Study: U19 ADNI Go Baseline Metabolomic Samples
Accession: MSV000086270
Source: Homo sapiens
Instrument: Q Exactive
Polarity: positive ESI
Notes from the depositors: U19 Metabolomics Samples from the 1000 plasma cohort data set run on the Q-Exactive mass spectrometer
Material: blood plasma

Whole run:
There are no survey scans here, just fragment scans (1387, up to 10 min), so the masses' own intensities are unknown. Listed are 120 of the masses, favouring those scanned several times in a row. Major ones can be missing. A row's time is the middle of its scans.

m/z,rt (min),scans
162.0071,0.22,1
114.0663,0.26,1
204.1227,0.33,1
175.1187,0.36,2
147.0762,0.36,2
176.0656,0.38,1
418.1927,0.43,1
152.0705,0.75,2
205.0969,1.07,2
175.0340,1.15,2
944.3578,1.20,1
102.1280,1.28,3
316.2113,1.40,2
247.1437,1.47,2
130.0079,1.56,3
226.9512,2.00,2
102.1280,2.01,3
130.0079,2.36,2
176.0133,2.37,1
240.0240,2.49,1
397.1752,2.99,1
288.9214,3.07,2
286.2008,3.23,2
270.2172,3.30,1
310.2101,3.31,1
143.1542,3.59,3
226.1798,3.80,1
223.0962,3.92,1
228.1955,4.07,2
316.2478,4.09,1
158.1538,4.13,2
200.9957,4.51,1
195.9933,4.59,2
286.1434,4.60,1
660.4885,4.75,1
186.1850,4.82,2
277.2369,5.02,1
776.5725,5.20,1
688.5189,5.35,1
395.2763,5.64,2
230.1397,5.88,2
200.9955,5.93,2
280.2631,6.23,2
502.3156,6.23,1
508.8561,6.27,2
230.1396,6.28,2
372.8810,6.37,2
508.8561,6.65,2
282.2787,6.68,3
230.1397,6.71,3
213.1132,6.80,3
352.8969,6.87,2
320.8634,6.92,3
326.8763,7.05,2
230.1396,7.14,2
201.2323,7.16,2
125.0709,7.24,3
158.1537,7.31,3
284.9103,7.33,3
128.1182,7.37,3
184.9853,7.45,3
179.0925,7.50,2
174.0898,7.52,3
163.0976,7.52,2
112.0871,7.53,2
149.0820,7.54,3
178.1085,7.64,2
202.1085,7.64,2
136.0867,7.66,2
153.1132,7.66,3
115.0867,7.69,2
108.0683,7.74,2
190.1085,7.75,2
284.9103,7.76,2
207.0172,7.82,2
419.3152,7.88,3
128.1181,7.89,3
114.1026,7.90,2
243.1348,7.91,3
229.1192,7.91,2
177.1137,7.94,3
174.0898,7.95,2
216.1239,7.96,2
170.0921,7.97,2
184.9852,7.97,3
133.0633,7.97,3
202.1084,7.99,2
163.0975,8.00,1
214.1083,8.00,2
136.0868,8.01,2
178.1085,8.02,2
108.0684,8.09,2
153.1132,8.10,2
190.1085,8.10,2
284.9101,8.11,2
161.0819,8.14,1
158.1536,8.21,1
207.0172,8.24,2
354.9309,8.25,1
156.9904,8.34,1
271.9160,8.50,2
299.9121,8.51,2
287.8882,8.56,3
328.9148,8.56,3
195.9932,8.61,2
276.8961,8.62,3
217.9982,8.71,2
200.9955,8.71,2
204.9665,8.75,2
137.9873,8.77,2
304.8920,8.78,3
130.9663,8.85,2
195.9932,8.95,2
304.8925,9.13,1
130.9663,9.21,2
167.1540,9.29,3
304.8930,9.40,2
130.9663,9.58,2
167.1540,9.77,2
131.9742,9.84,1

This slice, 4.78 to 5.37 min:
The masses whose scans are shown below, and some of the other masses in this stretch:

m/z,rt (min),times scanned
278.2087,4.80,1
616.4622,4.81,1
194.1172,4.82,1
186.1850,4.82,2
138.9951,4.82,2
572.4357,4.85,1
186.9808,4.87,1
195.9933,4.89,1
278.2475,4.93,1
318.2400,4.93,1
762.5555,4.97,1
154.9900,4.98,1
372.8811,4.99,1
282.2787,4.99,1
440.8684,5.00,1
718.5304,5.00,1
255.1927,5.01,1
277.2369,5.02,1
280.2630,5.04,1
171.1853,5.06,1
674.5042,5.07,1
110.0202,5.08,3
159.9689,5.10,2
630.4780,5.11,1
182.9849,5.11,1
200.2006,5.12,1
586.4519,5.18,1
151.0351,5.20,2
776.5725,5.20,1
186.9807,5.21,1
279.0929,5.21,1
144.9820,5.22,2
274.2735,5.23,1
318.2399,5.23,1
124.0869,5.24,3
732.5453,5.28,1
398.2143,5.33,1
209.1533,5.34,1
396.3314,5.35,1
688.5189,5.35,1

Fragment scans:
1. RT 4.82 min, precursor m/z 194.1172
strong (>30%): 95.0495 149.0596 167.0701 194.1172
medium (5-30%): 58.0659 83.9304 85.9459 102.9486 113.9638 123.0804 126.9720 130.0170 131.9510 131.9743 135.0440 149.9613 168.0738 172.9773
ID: The ion is C11H16NO2+. Much of the strong signal is not assigned to this ion.

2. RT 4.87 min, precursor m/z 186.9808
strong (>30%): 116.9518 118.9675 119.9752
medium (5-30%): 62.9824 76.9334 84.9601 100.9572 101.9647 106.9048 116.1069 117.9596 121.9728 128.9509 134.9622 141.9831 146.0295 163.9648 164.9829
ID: Reads as inorganic or metal-containing ion. (p = 0.80)

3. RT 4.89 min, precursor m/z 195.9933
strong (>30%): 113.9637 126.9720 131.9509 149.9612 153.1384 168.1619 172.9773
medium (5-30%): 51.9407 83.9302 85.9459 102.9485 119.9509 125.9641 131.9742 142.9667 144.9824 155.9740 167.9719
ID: Reads as inorganic or metal-containing ion. (p = 0.80)

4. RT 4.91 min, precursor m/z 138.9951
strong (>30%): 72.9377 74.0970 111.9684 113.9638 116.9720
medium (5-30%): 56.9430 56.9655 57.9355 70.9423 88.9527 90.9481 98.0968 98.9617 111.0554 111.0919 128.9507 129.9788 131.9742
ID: Reads as inorganic or metal-containing ion. (p = 0.80)

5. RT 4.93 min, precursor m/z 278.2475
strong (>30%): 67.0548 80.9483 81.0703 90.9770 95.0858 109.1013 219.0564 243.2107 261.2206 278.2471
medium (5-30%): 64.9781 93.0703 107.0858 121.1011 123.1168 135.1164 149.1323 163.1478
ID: Ion formula probably C18H32NO+. (p = 0.64).
Peak formulas, by exact mass: 67.0548: C5H7+; 81.0703: C6H9+; 93.0703: C7H9+; 95.0858: C7H11+; 107.0858: C8H11+; 109.1013: C8H13+; 121.1011: C9H13+; 123.1168: C9H15+; 135.1164: C10H15+; 149.1323: C11H17+; 163.1478: C12H19+; 243.2107: C18H27+; 261.2206: C18H29O+; 278.2471: C18H32NO+ precursor

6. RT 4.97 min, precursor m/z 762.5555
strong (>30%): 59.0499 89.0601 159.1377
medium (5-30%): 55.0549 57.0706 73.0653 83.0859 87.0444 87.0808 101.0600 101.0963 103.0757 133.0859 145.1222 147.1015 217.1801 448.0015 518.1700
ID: Ion formula probably C37H80NO14+. (p = 0.84).
Peak formulas, by exact mass: 55.0549: C4H7+; 57.0706: C4H9+; 59.0499: C3H7O+; 73.0653: C4H9O+; 83.0859: C6H11+; 87.0444: C4H7O2+; 87.0808: C5H11O+; 89.0601: C4H9O2+; 101.0600: C5H9O2+; 101.0963: C6H13O+; 103.0757: C5H11O2+; 133.0859: C6H13O3+; 145.1222: C8H17O2+; 147.1015: C7H15O3+; 159.1377: C9H19O2+; 217.1801: C12H25O3+

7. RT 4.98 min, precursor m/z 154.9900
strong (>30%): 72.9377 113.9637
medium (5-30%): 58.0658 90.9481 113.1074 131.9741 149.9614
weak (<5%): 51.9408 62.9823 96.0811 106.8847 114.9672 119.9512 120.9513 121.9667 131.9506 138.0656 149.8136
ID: Reads as inorganic or metal-containing ion. (p = 0.80)

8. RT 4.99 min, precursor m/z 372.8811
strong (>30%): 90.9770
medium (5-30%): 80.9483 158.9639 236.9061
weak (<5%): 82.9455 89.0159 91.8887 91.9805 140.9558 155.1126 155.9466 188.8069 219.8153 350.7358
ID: Reads as inorganic or metal-containing ion. (p = 0.80)

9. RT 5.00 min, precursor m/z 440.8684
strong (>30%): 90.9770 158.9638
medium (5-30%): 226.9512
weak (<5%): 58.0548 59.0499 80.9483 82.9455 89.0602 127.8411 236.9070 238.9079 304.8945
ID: Reads as inorganic or metal-containing ion. (p = 0.80)

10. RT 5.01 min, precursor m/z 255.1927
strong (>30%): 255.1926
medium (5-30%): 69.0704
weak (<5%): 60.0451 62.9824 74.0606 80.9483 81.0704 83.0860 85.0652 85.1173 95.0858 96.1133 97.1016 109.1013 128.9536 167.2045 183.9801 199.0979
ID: Likely formula C13H28O3 ([M+Na]+, ion C13H28NaO3+). This ion alone may not settle the call. (p = 0.93).
Peak formulas, by exact mass: 69.0704: C5H9+; 81.0704: C6H9+; 83.0860: C6H11+; 85.0652: C5H9O+; 95.0858: C7H11+; 97.1016: C7H13+; 109.1013: C8H13+; 255.1926: C13H28NaO3+ precursor

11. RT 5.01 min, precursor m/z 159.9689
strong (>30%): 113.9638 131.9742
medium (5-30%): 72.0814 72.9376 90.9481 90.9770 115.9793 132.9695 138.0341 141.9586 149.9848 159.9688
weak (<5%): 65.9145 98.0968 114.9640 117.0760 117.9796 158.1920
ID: Reads as inorganic or metal-containing ion. (p = 0.80)

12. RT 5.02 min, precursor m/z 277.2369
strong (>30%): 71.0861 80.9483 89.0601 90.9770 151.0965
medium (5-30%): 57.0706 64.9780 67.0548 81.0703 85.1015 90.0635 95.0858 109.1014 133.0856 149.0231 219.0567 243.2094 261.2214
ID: [M+H]+ of C15H32O4; best candidate, uncertain: 2-[2-(2-nonoxyethoxy)ethoxy]ethanol, CCCCCCCCCOCCOCCOCCO. (p = 0.69).
Ranked candidates for C15H32O4 [M+H]+: 2-[2-(2-nonoxyethoxy)ethoxy]ethanol, CCCCCCCCCOCCOCCOCCO, p=0.69; other, p=0.31
Peak formulas, by exact mass: 57.0706: C4H9+; 67.0548: C5H7+; 71.0861: C5H11+; 81.0703: C6H9+; 85.1015: C6H13+; 95.0858: C7H11+; 109.1014: C8H13+; 151.0965: C6H15O4+

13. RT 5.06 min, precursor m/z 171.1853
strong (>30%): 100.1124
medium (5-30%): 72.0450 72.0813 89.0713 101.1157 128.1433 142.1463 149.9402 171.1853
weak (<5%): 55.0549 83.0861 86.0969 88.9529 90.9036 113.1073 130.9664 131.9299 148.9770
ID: Likely formula C10H22N2 ([M+H]+, ion C10H23N2+). (p = 0.89).
Peak formulas, by exact mass: 72.0813: C4H10N+; 100.1124: C6H14N+; 128.1433: C8H18N+; 171.1853: C10H23N2+ precursor

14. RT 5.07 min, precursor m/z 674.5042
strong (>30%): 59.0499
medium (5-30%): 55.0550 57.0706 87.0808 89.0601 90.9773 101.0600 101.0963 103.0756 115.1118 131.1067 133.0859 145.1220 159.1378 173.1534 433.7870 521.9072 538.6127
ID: Likely formula C33H68O12 ([M+NH4]+, ion C33H72NO12+). (p = 0.88).
Peak formulas, by exact mass: 55.0550: C4H7+; 57.0706: C4H9+; 59.0499: C3H7O+; 87.0808: C5H11O+; 89.0601: C4H9O2+; 101.0600: C5H9O2+; 101.0963: C6H13O+; 103.0756: C5H11O2+; 115.1118: C7H15O+; 131.1067: C7H15O2+; 133.0859: C6H13O3+; 145.1220: C8H17O2+; 159.1378: C9H19O2+; 173.1534: C10H21O2+

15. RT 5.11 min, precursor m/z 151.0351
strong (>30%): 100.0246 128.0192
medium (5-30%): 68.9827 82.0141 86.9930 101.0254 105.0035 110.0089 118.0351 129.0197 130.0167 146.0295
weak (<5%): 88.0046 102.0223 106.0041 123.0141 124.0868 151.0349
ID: Probably not a sample metabolite as such: magnesium adduct ion, MgC5H7N2O2+. (p = 0.79)

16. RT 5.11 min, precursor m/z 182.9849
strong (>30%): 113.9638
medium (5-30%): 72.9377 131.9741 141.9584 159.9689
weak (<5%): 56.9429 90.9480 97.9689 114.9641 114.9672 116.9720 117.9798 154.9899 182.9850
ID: Reads as inorganic or metal-containing ion. (p = 0.80)

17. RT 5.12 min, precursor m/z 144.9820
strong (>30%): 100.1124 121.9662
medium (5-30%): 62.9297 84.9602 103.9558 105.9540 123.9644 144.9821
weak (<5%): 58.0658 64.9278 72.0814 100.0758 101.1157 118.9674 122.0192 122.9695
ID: Reads as inorganic or metal-containing ion. (p = 0.80)

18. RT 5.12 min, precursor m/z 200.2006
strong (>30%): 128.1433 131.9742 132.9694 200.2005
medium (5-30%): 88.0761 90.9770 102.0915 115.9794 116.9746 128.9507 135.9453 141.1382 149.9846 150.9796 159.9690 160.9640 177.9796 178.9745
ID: The ion is C12H26NO+. A better scan would help confirm this. Much of the strong signal is not assigned to this ion.

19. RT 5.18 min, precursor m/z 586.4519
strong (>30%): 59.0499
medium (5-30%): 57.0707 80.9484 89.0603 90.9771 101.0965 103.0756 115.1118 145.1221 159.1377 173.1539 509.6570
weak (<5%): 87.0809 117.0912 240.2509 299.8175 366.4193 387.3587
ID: Likely formula C29H60O10 ([M+NH4]+, ion C29H64NO10+). (p = 0.87). Likely class: Organooxygen compounds.
Peak formulas, by exact mass: 57.0707: C4H9+; 59.0499: C3H7O+; 87.0809: C5H11O+; 89.0603: C4H9O2+; 101.0965: C6H13O+; 103.0756: C5H11O2+; 115.1118: C7H15O+; 117.0912: C6H13O2+; 145.1221: C8H17O2+; 159.1377: C9H19O2+; 173.1539: C10H21O2+

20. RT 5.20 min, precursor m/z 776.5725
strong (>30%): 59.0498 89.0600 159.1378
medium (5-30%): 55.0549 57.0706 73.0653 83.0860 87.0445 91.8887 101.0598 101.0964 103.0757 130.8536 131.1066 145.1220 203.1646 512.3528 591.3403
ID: Likely formula C38H78O14 ([M+NH4]+, ion C38H82NO14+). (p = 0.76).
Peak formulas, by exact mass: 55.0549: C4H7+; 57.0706: C4H9+; 59.0498: C3H7O+; 73.0653: C4H9O+; 83.0860: C6H11+; 87.0445: C4H7O2+; 89.0600: C4H9O2+; 101.0598: C5H9O2+; 101.0964: C6H13O+; 103.0757: C5H11O2+; 131.1066: C7H15O2+; 145.1220: C8H17O2+; 159.1378: C9H19O2+; 203.1646: C11H23O3+

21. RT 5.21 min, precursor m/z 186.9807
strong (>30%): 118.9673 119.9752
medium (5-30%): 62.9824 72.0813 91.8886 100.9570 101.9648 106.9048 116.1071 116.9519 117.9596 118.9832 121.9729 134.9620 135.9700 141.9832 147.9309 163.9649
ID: Reads as inorganic or metal-containing ion. (p = 0.80)

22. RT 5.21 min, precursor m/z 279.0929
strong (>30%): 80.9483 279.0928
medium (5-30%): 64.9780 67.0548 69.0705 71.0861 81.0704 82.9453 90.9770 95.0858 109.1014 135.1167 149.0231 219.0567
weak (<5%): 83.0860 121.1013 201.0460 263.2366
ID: The ion is C18H16OP+.

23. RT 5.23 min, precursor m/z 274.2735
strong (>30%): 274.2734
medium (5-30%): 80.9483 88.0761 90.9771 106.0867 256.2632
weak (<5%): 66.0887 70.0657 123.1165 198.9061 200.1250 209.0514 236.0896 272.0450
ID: The ion is C16H36NO2+.

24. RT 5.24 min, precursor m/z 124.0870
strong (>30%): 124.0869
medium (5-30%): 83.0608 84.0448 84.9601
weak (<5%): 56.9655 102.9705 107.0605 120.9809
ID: Ion formula probably C6H10N3+.

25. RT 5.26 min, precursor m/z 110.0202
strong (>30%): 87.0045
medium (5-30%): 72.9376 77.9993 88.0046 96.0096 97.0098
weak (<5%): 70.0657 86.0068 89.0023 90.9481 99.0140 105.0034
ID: Reads as inorganic or metal-containing ion. A better scan would help confirm this. (p = 0.89)

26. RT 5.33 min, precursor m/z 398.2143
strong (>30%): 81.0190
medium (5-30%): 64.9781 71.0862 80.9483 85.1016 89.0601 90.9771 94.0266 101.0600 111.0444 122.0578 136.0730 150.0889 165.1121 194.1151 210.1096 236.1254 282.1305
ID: By mass alone: 165.1121 C7H17O4+, 111.0444 C6H7O2+, 101.0600 C5H9O2+, 89.0601 C4H9O2+. Often a marker: 89.0601 (polyethylene glycol unit); isomers are possible. Formula: undetermined. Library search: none.

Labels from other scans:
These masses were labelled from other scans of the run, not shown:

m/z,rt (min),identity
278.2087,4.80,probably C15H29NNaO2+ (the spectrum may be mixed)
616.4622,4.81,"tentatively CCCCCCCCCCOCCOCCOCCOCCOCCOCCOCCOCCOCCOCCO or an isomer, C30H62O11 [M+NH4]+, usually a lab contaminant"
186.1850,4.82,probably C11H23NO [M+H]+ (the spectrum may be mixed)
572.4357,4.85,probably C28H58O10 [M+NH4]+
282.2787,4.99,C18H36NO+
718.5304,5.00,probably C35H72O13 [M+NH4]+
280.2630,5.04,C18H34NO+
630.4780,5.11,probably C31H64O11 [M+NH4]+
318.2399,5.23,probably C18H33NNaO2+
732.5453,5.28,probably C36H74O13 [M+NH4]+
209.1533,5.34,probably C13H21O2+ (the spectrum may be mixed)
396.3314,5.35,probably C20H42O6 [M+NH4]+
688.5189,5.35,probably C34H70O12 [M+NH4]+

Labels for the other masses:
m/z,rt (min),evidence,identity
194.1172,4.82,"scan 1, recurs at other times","probably C11H16NO2+ (the spectrum may be mixed) (perhaps background, or a peak's tail)"
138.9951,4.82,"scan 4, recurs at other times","probably an inorganic or metal-containing ion (perhaps background, or a peak's tail)"
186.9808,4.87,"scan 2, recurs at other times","probably an inorganic or metal-containing ion (perhaps background, or a peak's tail)"
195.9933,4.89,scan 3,probably an inorganic or metal-containing ion
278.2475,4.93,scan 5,tentatively C18H32NO+
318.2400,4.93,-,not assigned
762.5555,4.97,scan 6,tentatively C37H80NO14+
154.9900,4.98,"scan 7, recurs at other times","probably an inorganic or metal-containing ion (perhaps background, or a peak's tail)"
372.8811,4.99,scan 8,probably an inorganic or metal-containing ion
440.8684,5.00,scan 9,probably an inorganic or metal-containing ion
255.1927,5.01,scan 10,probably C13H28O3 [M+Na]+
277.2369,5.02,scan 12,"tentatively 2-[2-(2-nonoxyethoxy)ethoxy]ethanol, C15H32O4 [M+H]+, usually a lab contaminant"
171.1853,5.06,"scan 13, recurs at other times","probably C10H22N2 [M+H]+ (perhaps background, or a peak's tail)"
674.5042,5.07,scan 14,probably C33H68O12 [M+NH4]+
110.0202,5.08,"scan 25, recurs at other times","probably an inorganic or metal-containing ion (perhaps background, or a peak's tail)"
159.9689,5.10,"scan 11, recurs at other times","probably an inorganic or metal-containing ion (perhaps background, or a peak's tail)"
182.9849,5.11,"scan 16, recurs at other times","probably an inorganic or metal-containing ion (perhaps background, or a peak's tail)"
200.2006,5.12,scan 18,probably C12H26NO+ (the spectrum may be mixed)
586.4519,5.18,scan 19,probably C29H60O10 [M+NH4]+
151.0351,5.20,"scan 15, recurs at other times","probably a magnesium adduct ion (perhaps background, or a peak's tail)"
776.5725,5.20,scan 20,probably C38H78O14 [M+NH4]+
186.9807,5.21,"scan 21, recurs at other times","probably an inorganic or metal-containing ion (perhaps background, or a peak's tail)"
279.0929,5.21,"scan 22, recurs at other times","probably C18H16OP+ (perhaps background, or a peak's tail)"
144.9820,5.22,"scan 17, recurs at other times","probably an inorganic or metal-containing ion (perhaps background, or a peak's tail)"
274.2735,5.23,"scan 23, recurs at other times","probably C16H36NO2+ (perhaps background, or a peak's tail)"
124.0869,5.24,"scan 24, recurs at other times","tentatively C6H10N3+ (perhaps background, or a peak's tail)"
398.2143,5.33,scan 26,not assigned